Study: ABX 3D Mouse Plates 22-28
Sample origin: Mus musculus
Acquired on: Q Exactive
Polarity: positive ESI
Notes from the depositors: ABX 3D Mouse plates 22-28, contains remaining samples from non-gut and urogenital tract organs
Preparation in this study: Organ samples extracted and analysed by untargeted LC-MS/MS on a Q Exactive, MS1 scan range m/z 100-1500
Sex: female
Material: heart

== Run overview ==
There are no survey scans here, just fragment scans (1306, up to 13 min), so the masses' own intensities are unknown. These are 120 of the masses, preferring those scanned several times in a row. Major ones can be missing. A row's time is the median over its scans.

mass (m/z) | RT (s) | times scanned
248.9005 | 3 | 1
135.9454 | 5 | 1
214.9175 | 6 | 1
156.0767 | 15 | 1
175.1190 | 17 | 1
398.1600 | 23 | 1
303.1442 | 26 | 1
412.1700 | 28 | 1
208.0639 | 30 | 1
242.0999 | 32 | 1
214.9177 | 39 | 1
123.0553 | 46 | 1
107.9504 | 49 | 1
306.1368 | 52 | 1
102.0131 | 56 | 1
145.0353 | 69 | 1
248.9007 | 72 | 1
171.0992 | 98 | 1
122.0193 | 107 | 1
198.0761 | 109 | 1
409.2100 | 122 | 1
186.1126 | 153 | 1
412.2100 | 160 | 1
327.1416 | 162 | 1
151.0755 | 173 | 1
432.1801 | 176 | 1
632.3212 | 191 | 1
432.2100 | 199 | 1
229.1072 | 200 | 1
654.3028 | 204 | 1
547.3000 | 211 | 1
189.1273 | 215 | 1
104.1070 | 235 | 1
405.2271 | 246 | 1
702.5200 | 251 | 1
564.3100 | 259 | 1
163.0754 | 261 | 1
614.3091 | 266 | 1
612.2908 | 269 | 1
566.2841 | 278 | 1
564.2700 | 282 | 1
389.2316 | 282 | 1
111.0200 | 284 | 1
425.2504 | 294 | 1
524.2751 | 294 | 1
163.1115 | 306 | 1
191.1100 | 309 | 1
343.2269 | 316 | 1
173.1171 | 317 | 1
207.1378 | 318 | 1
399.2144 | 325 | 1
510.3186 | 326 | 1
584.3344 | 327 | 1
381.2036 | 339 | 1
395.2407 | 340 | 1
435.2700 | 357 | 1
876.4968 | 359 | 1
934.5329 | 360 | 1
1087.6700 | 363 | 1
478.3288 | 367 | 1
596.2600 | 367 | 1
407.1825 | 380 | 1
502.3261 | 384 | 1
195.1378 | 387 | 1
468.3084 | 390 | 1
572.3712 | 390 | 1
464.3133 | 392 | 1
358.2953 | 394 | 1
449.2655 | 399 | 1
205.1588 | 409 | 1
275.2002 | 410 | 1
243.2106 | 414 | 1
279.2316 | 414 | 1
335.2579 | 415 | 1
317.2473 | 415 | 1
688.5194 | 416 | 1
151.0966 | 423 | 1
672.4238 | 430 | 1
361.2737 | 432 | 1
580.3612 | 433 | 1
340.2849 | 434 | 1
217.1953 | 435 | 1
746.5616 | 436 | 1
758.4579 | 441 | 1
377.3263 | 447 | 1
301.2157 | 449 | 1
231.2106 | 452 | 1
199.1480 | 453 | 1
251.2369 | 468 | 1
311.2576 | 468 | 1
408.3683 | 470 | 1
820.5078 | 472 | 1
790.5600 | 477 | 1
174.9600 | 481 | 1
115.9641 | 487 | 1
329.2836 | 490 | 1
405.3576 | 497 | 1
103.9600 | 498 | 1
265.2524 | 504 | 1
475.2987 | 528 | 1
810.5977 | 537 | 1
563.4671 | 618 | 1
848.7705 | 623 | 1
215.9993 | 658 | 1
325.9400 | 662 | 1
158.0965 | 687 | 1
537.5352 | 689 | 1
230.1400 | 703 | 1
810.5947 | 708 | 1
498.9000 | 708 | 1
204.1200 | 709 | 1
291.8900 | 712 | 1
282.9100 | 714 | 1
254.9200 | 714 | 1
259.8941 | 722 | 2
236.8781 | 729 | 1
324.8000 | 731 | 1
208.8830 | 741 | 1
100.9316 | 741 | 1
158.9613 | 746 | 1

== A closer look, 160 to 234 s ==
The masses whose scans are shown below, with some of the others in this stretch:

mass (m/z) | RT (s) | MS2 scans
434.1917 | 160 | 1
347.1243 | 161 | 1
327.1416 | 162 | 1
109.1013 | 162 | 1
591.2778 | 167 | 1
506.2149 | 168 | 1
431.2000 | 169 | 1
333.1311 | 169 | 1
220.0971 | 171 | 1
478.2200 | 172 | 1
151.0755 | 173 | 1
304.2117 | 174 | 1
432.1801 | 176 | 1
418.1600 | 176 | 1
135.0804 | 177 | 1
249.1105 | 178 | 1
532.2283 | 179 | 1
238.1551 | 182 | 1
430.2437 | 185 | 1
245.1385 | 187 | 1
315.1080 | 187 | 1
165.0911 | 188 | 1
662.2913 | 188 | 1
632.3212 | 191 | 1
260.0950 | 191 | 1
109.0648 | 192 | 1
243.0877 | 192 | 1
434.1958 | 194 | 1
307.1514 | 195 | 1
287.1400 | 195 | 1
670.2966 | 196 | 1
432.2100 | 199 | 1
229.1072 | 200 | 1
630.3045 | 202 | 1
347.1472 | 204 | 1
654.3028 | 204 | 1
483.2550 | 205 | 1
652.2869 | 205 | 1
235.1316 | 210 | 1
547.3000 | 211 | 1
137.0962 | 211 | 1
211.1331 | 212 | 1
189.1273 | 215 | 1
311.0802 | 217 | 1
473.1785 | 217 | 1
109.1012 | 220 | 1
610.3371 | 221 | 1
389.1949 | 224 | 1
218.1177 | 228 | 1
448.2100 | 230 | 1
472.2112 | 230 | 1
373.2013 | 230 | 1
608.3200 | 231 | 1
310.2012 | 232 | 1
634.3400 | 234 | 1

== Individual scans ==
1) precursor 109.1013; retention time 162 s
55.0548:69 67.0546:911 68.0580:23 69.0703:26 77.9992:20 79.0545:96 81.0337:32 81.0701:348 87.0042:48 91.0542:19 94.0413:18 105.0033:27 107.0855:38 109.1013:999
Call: Composition C8H13+; not identified further. Confidence 1.00.
Annotated peaks: 109.1013 C8H13+ (precursor); 81.0701 C6H9+ (C2H4 lost); 79.0545 C6H7+ (C2H6 lost); 67.0546 C5H7+ (C3H6 lost); 55.0548 C4H7+ (C4H6 lost)

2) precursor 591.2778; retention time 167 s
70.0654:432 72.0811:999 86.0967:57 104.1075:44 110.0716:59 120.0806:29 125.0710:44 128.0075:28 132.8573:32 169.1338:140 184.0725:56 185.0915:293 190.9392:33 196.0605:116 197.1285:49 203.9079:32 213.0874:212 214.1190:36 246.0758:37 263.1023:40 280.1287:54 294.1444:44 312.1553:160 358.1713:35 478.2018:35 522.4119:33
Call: Likely formula C27H38N6O9 ([M+H]+, ion C27H39N6O9+). Confidence 0.92.
Chance of each structure for C27H38N6O9 [M+H]+: CC(C)C(NC(=O)C1CCCN1C(=O)C(N)CC(=O)O)C(=O)NC(CC(N)=O)C(=O)NC(Cc1ccccc1)C(=O)O (in silico) 0.21; not listed 0.79
Annotated peaks: 312.1553 C14H22N3O5+; 294.1444 C14H20N3O4+; 280.1287 C13H18N3O4+; 213.0874 C9H13N2O4+; 197.1285 C10H17N2O2+; 196.0605 C9H10NO4+; 185.0915 C8H13N2O3+; 169.1338 C9H17N2O+; 125.0710 C6H9N2O+; 110.0716 C5H8N3+; 104.1075 C5H14NO+; 86.0967 C5H12N+; 72.0811 C4H10N+; 70.0654 C4H8N+

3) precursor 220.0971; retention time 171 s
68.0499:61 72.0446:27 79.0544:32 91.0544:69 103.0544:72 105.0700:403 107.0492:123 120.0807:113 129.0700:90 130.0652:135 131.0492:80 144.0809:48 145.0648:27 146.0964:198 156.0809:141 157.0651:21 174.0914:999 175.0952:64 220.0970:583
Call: Composition C12H14NO3+; not identified further. Confidence 0.99. Class: Carboxylic acids and derivatives.
Annotated peaks: 220.0970 C12H14NO3+ (precursor); 174.0914 C11H12NO+ (CH2O2 lost); 156.0809 C11H10N+ (CH2O2 + H2O lost); 146.0964 C10H12N+ (C2H2O3 lost); 144.0809 C10H10N+ (C2H4O3 lost); 131.0492 C9H7O+ (C3H7NO2 lost); 130.0652 C9H8N+ (C3H6O3 lost); 129.0700 C10H9+ (C2H5NO3 lost); 120.0807 C8H10N+ (C4H4O3 lost); 107.0492 C7H7O+ (C5H7NO2 lost); 105.0700 C8H9+ (C4H5NO3 lost); 103.0544 C8H7+ (C4H7NO3 lost); 91.0544 C7H7+ (C5H7NO3 lost); 68.0499 C4H6N+ (C8H8O3 lost)

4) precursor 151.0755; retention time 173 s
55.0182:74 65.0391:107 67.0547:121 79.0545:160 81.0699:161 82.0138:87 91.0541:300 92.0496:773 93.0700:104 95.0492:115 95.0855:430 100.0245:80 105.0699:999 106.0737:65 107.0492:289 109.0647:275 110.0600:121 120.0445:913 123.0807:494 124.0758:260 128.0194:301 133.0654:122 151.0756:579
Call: Composition C9H11O2+; not identified further. Confidence 0.99.
Annotated peaks: 151.0756 C9H11O2+ (precursor); 133.0654 C9H9O+ (H2O lost); 123.0807 C8H11O+ (CO lost); 109.0647 C7H9O+ (C2H2O lost); 107.0492 C7H7O+ (C2H4O lost); 105.0699 C8H9+ (CH2O2 lost); 95.0855 C7H11+ (C2O2 lost); 95.0492 C6H7O+ (C3H4O lost); 93.0700 C7H9+ (C2H2O2 lost); 91.0541 C7H7+ (C2H4O2 lost); 81.0699 C6H9+ (C3H2O2 lost); 79.0545 C6H7+ (C3H4O2 lost); 67.0547 C5H7+ (C4H4O2 lost); 65.0391 C5H5+ (C4H6O2 lost); 55.0182 C3H3O+ (C6H8O lost)

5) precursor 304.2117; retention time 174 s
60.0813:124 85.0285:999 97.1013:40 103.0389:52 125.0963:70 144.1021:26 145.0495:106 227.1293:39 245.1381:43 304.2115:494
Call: CAR 8:0;O, C15H29NO5, [M+H]+; acylcarnitine by its class-specific fragments. Only the carbons, unsaturation and extra oxygens of the chain are known.
Annotated peaks: 304.2115 C15H30NO5+ (precursor); 245.1381 C12H21O5+ (C3H9N lost); 145.0495 C6H9O4+ (C9H21NO lost); 125.0963 C8H13O+ (C7H17NO4 lost); 103.0389 C4H7O3+; 97.1013 C7H13+; 85.0285 C4H5O2+; 60.0813 C3H10N+

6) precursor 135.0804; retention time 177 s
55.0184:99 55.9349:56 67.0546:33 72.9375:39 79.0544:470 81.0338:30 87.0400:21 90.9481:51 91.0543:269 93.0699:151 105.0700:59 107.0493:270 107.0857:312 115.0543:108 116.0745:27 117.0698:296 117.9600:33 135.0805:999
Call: Composition C9H11O+; not identified further. Confidence 1.00.
Chance of each structure for C9H12O2 [M+H-H2O]+: 3a-hydroxy-5,6,7,7a-tetrahydro-4H-inden-1-one, O=C1C=CC2(O)CCCCC12 0.05; 7-hydroxy-3a,4,5,6,7,7a-hexahydroinden-1-one, O=C1C=CC2CCCC(O)C12 0.03; 3-(cyclohexen-1-yl)prop-2-enoic acid, O=C(O)C=CC1=CCCCC1 0.03; not listed 0.89
Annotated peaks: 135.0805 C9H11O+ (precursor); 117.0698 C9H9+ (H2O lost); 107.0857 C8H11+ (CO lost); 107.0493 C7H7O+ (C2H4 lost); 105.0700 C8H9+ (CH2O lost); 93.0699 C7H9+ (C2H2O lost); 91.0543 C7H7+ (C2H4O lost); 81.0338 C5H5O+ (C4H6 lost); 79.0544 C6H7+ (C3H4O lost); 67.0546 C5H7+ (C4H4O lost); 55.0184 C3H3O+ (C6H8 lost)

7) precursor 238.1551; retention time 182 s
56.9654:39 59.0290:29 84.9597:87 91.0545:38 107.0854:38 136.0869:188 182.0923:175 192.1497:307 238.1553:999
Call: Likely formula C12H19N3O2 ([M+H]+, ion C12H20N3O2+). Confidence 0.85.
Chance of each structure for C12H19N3O2 [M+H]+: Cc1cc(C)nc(N(CC(=O)O)CC(C)C)n1 0.17; Cc1ncc(N(CC(=O)O)CC(C)C)nc1C 0.03; not listed 0.80
Annotated peaks: 238.1553 C12H20N3O2+ (precursor); 192.1497 C11H18N3+ (CH2O2 lost); 182.0923 C8H12N3O2+ (C4H8 lost); 136.0869 C7H10N3+ (C5H10O2 lost); 107.0854 C8H11+ (C4H9N3O2 lost); 91.0545 C7H7+ (C5H13N3O2 lost)

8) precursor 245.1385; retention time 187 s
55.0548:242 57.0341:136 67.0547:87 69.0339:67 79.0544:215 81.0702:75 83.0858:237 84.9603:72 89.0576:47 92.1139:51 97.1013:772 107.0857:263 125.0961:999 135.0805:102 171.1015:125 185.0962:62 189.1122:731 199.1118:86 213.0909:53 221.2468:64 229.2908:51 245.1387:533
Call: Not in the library, but it fragments like Diethyl 2-methyl-3-oxosuccinate (CCOC(=O)C(=O)C(C)C(=O)OCC) offset by +42.0470 = +C3H6. That gives C12H20O5 ([M+H]+). The link is tentative.
Annotated peaks: 245.1387 C12H21O5+ (precursor); 189.1122 C9H17O4+ (C3H4O lost); 171.1015 C9H15O3+ (C3H6O2 lost); 135.0805 C9H11O+; 125.0961 C8H13O+ (C4H8O4 lost); 107.0857 C8H11+ (C4H10O5 lost); 97.1013 C7H13+ (C5H8O5 lost); 83.0858 C6H11+ (C6H10O5 lost); 81.0702 C6H9+ (C6H12O5 lost); 79.0544 C6H7+ (C6H14O5 lost); 69.0339 C4H5O+ (C8H16O4 lost); 67.0547 C5H7+ (C7H14O5 lost); 57.0341 C3H5O+ (C9H16O4 lost); 55.0548 C4H7+ (C8H14O5 lost)

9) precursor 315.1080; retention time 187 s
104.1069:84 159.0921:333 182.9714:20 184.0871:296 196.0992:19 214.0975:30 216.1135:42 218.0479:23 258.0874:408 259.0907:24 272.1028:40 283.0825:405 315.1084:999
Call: Likely formula C15H14N4O4 ([M+H]+, ion C15H15N4O4+). Confidence 0.96.
Annotated peaks: 315.1084 C15H15N4O4+ (precursor); 283.0825 C14H11N4O3+ (CH4O lost); 272.1028 C14H14N3O3+ (HNCO lost); 258.0874 C13H12N3O3+ (C2H3NO lost); 216.1135 C12H14N3O+ (C3HNO3 lost); 214.0975 C12H12N3O+ (C3H3NO3 lost); 184.0871 C11H10N3+ (C4H5NO4 lost); 159.0921 C10H11N2+ (C5H4N2O4 lost)

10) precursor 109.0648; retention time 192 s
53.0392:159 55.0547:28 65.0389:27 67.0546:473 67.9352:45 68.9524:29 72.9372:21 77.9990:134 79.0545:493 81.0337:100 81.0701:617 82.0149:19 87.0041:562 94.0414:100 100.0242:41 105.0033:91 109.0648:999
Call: Composition C7H9O+; not identified further. Confidence 1.00.
Chance of each structure for C7H8O [M+H]+: Benzyl alcohol, OCc1ccccc1 0.07; 2-propenylfuran, CC=Cc1ccco1 0.04; not listed 0.89
Annotated peaks: 109.0648 C7H9O+ (precursor); 94.0414 C6H6O+•; 81.0701 C6H9+ (CO lost); 81.0337 C5H5O+ (C2H4 lost); 79.0545 C6H7+ (CH2O lost); 67.0546 C5H7+ (C2H2O lost); 65.0389 C5H5+ (C2H4O lost); 55.0547 C4H7+ (C3H2O lost); 53.0392 C4H5+ (C3H4O lost)

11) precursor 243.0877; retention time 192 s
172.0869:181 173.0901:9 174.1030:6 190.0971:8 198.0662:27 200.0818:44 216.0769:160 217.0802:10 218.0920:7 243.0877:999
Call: C12H10N4O2, seen as [M+H]+. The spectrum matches lumichrome, Cc1cc2nc3[nH]c(=O)[nH]c(=O)c3nc2cc1C (MSI level 2).
Annotated peaks: 243.0877 C12H11N4O2+ (precursor); 216.0769 C11H10N3O2+ (HCN lost); 200.0818 C11H10N3O+ (HNCO lost); 198.0662 C11H8N3O+ (CH3NO lost); 172.0869 C10H10N3+ (C2HNO2 lost)

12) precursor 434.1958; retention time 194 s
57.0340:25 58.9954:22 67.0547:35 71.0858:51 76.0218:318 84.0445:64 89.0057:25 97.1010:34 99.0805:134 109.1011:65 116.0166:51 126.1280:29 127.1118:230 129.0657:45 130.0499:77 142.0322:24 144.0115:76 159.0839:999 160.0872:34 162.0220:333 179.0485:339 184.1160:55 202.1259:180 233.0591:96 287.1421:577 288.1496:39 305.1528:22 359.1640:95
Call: Likely formula C18H31N3O7S ([M+H]+, ion C18H32N3O7S+). Confidence 0.99. Class: Carboxylic acids and derivatives.
Chance of each structure for C18H31N3O7S [M+H]+: CCCCCC(=O)CCSCC(NC(=O)CCC(N)C(=O)O)C(=O)NCC(=O)O (in silico) 0.21; not listed 0.79
Annotated peaks: 359.1640 C16H27N2O5S+ (C2H5NO2 lost); 287.1421 C13H23N2O3S+ (C5H9NO4 lost); 202.1259 C10H20NOS+; 184.1160 C10H18NS+; 162.0220 C5H8NO3S+; 159.0839 C8H15OS+; 144.0115 C5H6NO2S+; 130.0499 C5H8NO3+; 129.0657 C5H9N2O2+; 127.1118 C8H15O+; 116.0166 C4H6NOS+; 109.1011 C8H13+; 99.0805 C6H11O+; 84.0445 C4H6NO+; 76.0218 C2H6NS+; 71.0858 C5H11+

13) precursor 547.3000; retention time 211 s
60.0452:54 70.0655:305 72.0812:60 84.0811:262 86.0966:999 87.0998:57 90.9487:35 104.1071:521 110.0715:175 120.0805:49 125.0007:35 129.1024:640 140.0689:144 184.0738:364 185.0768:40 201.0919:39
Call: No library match. No formula scored well. Low-mass fragments fit 129.1024 C6H13N2O+, 110.0715 C5H8N3+, 104.1071 C5H14NO+, 86.0966 C5H12N+, 84.0811 C5H10N+, 72.0812 C4H10N+, 70.0655 C4H8N+. Often a marker: 110.0715 (histidine immonium), 104.1071 (choline), 84.0811 (lysine or pipecolate immonium); isomers are possible.

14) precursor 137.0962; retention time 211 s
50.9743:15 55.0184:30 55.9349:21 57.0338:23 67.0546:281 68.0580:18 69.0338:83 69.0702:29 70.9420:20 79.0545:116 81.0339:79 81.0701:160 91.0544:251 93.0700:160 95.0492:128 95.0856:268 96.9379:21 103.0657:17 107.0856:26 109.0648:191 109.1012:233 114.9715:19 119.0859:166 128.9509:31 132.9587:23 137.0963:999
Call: Composition C9H13O+; not identified further. Confidence 1.00.
Annotated peaks: 137.0963 C9H13O+ (precursor); 119.0859 C9H11+ (H2O lost); 109.1012 C8H13+ (CO lost); 109.0648 C7H9O+ (C2H4 lost); 107.0856 C8H11+ (CH2O lost); 95.0856 C7H11+ (C2H2O lost); 95.0492 C6H7O+ (C3H6 lost); 93.0700 C7H9+ (C2H4O lost); 91.0544 C7H7+ (C2H6O lost); 81.0701 C6H9+ (C3H4O lost); 81.0339 C5H5O+ (C4H8 lost); 79.0545 C6H7+ (C3H6O lost); 69.0702 C5H9+ (C4H4O lost); 69.0338 C4H5O+ (C5H8 lost); 67.0546 C5H7+ (C4H6O lost); 57.0338 C3H5O+ (C6H8 lost); 55.0184 C3H3O+ (C6H10 lost)

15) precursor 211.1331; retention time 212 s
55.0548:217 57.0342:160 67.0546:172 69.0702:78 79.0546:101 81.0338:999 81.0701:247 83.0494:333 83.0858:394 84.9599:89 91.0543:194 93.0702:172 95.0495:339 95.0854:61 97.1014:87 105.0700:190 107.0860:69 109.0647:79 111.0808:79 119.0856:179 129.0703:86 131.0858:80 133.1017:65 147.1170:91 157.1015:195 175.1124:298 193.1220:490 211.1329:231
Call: Composition C12H19O3+; not identified further. Confidence 1.00.
Chance of each structure for C12H18O3 [M+H]+: 2-furan-octanoic acid, O=C(O)CCCCCCCc1ccco1 0.29; not listed 0.71
Annotated peaks: 211.1329 C12H19O3+ (precursor); 193.1220 C12H17O2+ (H2O lost); 175.1124 C12H15O+ (2 H2O lost); 157.1015 C12H13+ (3 H2O lost); 147.1170 C11H15+ (CH2O2 + H2O lost); 133.1017 C10H13+ (C2H6O3 lost); 131.0858 C10H11+; 129.0703 C10H9+; 119.0856 C9H11+ (C3H8O3 lost); 111.0808 C7H11O+ (C5H8O2 lost); 109.0647 C7H9O+ (C5H10O2 lost); 107.0860 C8H11+ (C4H8O3 lost); 105.0700 C8H9+ (C4H10O3 lost); 97.1014 C7H13+ (C5H6O3 lost); 95.0854 C7H11+ (C5H8O3 lost); 95.0495 C6H7O+ (C6H12O2 lost); 93.0702 C7H9+ (C5H10O3 lost); 91.0543 C7H7+ (C5H12O3 lost); 83.0858 C6H11+ (C6H8O3 lost); 83.0494 C5H7O+ (C7H12O2 lost); 81.0701 C6H9+ (C6H10O3 lost); 81.0338 C5H5O+ (C7H14O2 lost); 79.0546 C6H7+ (C6H12O3 lost); 69.0702 C5H9+ (C7H10O3 lost); 67.0546 C5H7+ (C7H12O3 lost); 57.0342 C3H5O+ (C9H14O2 lost); 55.0548 C4H7+ (C8H12O3 lost)

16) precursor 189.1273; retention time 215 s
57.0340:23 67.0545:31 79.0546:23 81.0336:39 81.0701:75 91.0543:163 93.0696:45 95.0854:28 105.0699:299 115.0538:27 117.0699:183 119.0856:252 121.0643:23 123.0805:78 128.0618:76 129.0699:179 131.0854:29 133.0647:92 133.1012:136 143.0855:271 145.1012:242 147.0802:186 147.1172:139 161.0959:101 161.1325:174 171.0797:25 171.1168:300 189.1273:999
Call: Composition C13H17O+; not identified further. Confidence 1.00.
Annotated peaks: 189.1273 C13H17O+ (precursor); 171.1168 C13H15+ (H2O lost); 161.1325 C12H17+ (CO lost); 161.0959 C11H13O+ (C2H4 lost); 147.1172 C11H15+ (C2H2O lost); 147.0802 C10H11O+ (C3H6 lost); 145.1012 C11H13+ (C2H4O lost); 143.0855 C11H11+ (C2H6O lost); 133.1012 C10H13+ (C3H4O lost); 133.0647 C9H9O+ (C4H8 lost); 131.0854 C10H11+ (C3H6O lost); 129.0699 C10H9+ (C3H8O lost); 128.0618 C10H8+•; 123.0805 C8H11O+ (C5H6 lost); 121.0643 C8H9O+ (C5H8 lost); 119.0856 C9H11+ (C4H6O lost); 117.0699 C9H9+ (C4H8O lost); 115.0538 C9H7+ (C4H10O lost); 105.0699 C8H9+ (C5H8O lost); 95.0854 C7H11+ (C6H6O lost); 93.0696 C7H9+ (C6H8O lost); 91.0543 C7H7+ (C6H10O lost); 81.0701 C6H9+ (C7H8O lost); 81.0336 C5H5O+ (C8H12 lost); 79.0546 C6H7+ (C7H10O lost); 67.0545 C5H7+ (C8H10O lost); 57.0340 C3H5O+ (C10H12 lost)

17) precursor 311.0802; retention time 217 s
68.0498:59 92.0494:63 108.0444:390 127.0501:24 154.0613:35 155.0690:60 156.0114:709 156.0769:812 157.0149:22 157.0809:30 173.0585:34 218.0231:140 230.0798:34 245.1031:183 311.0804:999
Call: C12H14N4O4S, seen as [M+H]+. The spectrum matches Sulfadimethoxine, Nc1ccc(S(=O)(=O)Nc2cc(OC)nc(OC)n2)cc1 (MSI level 2). The isomer Sulfadoxine (COc1ncnc(NS(=O)(=O)c2ccc(N)cc2)c1OC) fits about as well.
Annotated peaks: 311.0804 C12H15N4O4S+ (precursor); 245.1031 C12H13N4O2+ (H2O2S lost); 218.0231 C6H8N3O4S+ (C6H7N lost); 156.0769 C6H10N3O2+ (C6H5NO2S lost); 156.0114 C6H6NO2S+ (C6H9N3O2 lost); 154.0613 C6H8N3O2+ (C6H7NO2S lost); 127.0501 C5H7N2O2+ (C7H8N2O2S lost); 108.0444 C6H6NO+; 92.0494 C6H6N+

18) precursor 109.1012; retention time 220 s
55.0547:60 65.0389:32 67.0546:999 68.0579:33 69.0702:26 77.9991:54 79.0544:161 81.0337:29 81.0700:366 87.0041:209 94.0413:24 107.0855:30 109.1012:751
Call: Composition C8H13+; not identified further. Confidence 1.00.
Annotated peaks: 109.1012 C8H13+ (precursor); 81.0700 C6H9+ (C2H4 lost); 79.0544 C6H7+ (C2H6 lost); 67.0546 C5H7+ (C3H6 lost); 55.0547 C4H7+ (C4H6 lost)

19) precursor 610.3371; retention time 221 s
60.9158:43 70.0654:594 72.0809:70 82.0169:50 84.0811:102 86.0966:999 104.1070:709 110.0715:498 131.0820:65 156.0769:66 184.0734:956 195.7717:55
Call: Composition C28H53NO11P+; not identified further. Confidence 0.93.
Annotated peaks: 184.0734 C5H15NO4P+; 104.1070 C5H14NO+; 86.0966 C5H12N+; 84.0811 C5H10N+; 72.0809 C4H10N+; 70.0654 C4H8N+

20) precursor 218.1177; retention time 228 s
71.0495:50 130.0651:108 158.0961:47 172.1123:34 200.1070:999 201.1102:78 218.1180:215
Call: Likely formula C13H15NO2 ([M+H]+, ion C13H16NO2+). Confidence 0.98.
Chance of each structure for C13H15NO2 [M+H]+: 4-(1H-indol-3-yl)-3-methylbutanoic acid, CC(CC(=O)O)Cc1c[nH]c2ccccc12 0.15; 1-hydroxy-1-(1H-indol-3-yl)-3-methylbutan-2-one, CC(C)C(=O)C(O)c1c[nH]c2ccccc12 0.11; not listed 0.74
Annotated peaks: 218.1180 C13H16NO2+ (precursor); 200.1070 C13H14NO+ (H2O lost); 158.0961 C11H12N+ (C2H4O2 lost); 130.0651 C9H8N+ (C4H8O2 lost); 71.0495 C4H7O+ (C9H9NO lost)

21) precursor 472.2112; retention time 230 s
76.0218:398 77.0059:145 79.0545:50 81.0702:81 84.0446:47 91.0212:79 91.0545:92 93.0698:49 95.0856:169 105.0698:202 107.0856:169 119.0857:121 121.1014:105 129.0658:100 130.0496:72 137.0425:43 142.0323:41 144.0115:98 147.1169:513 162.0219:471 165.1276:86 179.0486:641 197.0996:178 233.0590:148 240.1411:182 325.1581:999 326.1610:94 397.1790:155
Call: Likely formula C21H33N3O7S ([M+H]+, ion C21H34N3O7S+). Confidence 0.92. Class: Carboxylic acids and derivatives.
Annotated peaks: 397.1790 C19H29N2O5S+ (C2H5NO2 lost); 325.1581 C16H25N2O3S+ (C5H9NO4 lost); 240.1411 C13H22NOS+; 197.0996 C11H17OS+; 165.1276 C11H17O+; 162.0219 C5H8NO3S+; 147.1169 C11H15+; 144.0115 C5H6NO2S+; 142.0323 C6H8NOS+; 137.0425 C8H9S+; 130.0496 C5H8NO3+; 129.0658 C5H9N2O2+; 121.1014 C9H13+; 119.0857 C9H11+; 107.0856 C8H11+; 105.0698 C8H9+; 95.0856 C7H11+; 93.0698 C7H9+; 91.0545 C7H7+; 91.0212 C3H7OS+; 84.0446 C4H6NO+; 81.0702 C6H9+; 79.0545 C6H7+; 77.0059 C2H5OS+; 76.0218 C2H6NS+

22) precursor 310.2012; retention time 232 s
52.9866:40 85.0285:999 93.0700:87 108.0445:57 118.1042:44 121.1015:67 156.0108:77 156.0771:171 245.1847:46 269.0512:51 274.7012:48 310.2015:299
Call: Composition C17H28NO4+; not identified further. Confidence 0.94. Class: Fatty Acyls.
Annotated peaks: 310.2015 C17H28NO4+ (precursor); 121.1015 C9H13+ (C8H15NO4 lost); 108.0445 C6H6NO+; 93.0700 C7H9+; 85.0285 C4H5O2+

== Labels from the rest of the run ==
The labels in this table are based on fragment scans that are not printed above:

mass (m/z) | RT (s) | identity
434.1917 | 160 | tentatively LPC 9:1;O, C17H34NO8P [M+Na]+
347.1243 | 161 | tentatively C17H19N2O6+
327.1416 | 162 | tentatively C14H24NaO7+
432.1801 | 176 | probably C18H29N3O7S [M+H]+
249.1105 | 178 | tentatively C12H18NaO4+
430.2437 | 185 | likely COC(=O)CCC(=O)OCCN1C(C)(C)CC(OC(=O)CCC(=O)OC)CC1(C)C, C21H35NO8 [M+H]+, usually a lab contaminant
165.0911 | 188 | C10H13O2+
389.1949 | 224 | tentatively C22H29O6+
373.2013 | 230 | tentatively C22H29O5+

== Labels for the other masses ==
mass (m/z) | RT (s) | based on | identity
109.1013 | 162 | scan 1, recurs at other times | C8H13+ (perhaps background, or a peak's tail)
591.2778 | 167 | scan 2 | probably C27H38N6O9 [M+H]+
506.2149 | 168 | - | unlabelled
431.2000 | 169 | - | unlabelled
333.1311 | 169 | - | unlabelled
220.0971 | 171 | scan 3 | C12H14NO3+
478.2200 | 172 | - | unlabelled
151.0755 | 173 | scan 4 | C9H11O2+
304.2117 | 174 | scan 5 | CAR 8:0;O, C15H29NO5 [M+H]+
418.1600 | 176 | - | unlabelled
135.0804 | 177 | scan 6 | C9H11O+
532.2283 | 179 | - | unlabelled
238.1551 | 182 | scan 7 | probably C12H19N3O2 [M+H]+
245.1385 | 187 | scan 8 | probably C12H20O5 [M+H]+
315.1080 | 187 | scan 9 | probably C15H14N4O4 [M+H]+
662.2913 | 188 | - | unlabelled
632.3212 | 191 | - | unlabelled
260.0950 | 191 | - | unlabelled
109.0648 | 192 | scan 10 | C7H9O+
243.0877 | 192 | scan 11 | putatively lumichrome, C12H10N4O2 [M+H]+
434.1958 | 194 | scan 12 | probably C18H31N3O7S [M+H]+
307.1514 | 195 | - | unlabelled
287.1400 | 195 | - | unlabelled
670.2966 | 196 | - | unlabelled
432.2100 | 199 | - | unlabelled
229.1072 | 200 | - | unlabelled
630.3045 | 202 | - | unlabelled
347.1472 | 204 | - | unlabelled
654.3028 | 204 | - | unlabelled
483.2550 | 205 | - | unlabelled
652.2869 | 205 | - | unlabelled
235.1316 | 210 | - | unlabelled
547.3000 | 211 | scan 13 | unlabelled
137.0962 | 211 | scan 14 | C9H13O+
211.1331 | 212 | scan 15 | C12H19O3+
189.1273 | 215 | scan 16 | C13H17O+
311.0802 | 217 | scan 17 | putatively Sulfadimethoxine or an isomer, C12H14N4O4S [M+H]+, often an added standard
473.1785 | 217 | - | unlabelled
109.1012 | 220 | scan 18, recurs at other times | C8H13+ (perhaps background, or a peak's tail)
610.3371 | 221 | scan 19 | C28H53NO11P+
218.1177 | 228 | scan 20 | probably C13H15NO2 [M+H]+
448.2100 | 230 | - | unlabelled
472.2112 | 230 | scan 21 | probably C21H33N3O7S [M+H]+
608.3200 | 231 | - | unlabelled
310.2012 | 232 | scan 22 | C17H28NO4+
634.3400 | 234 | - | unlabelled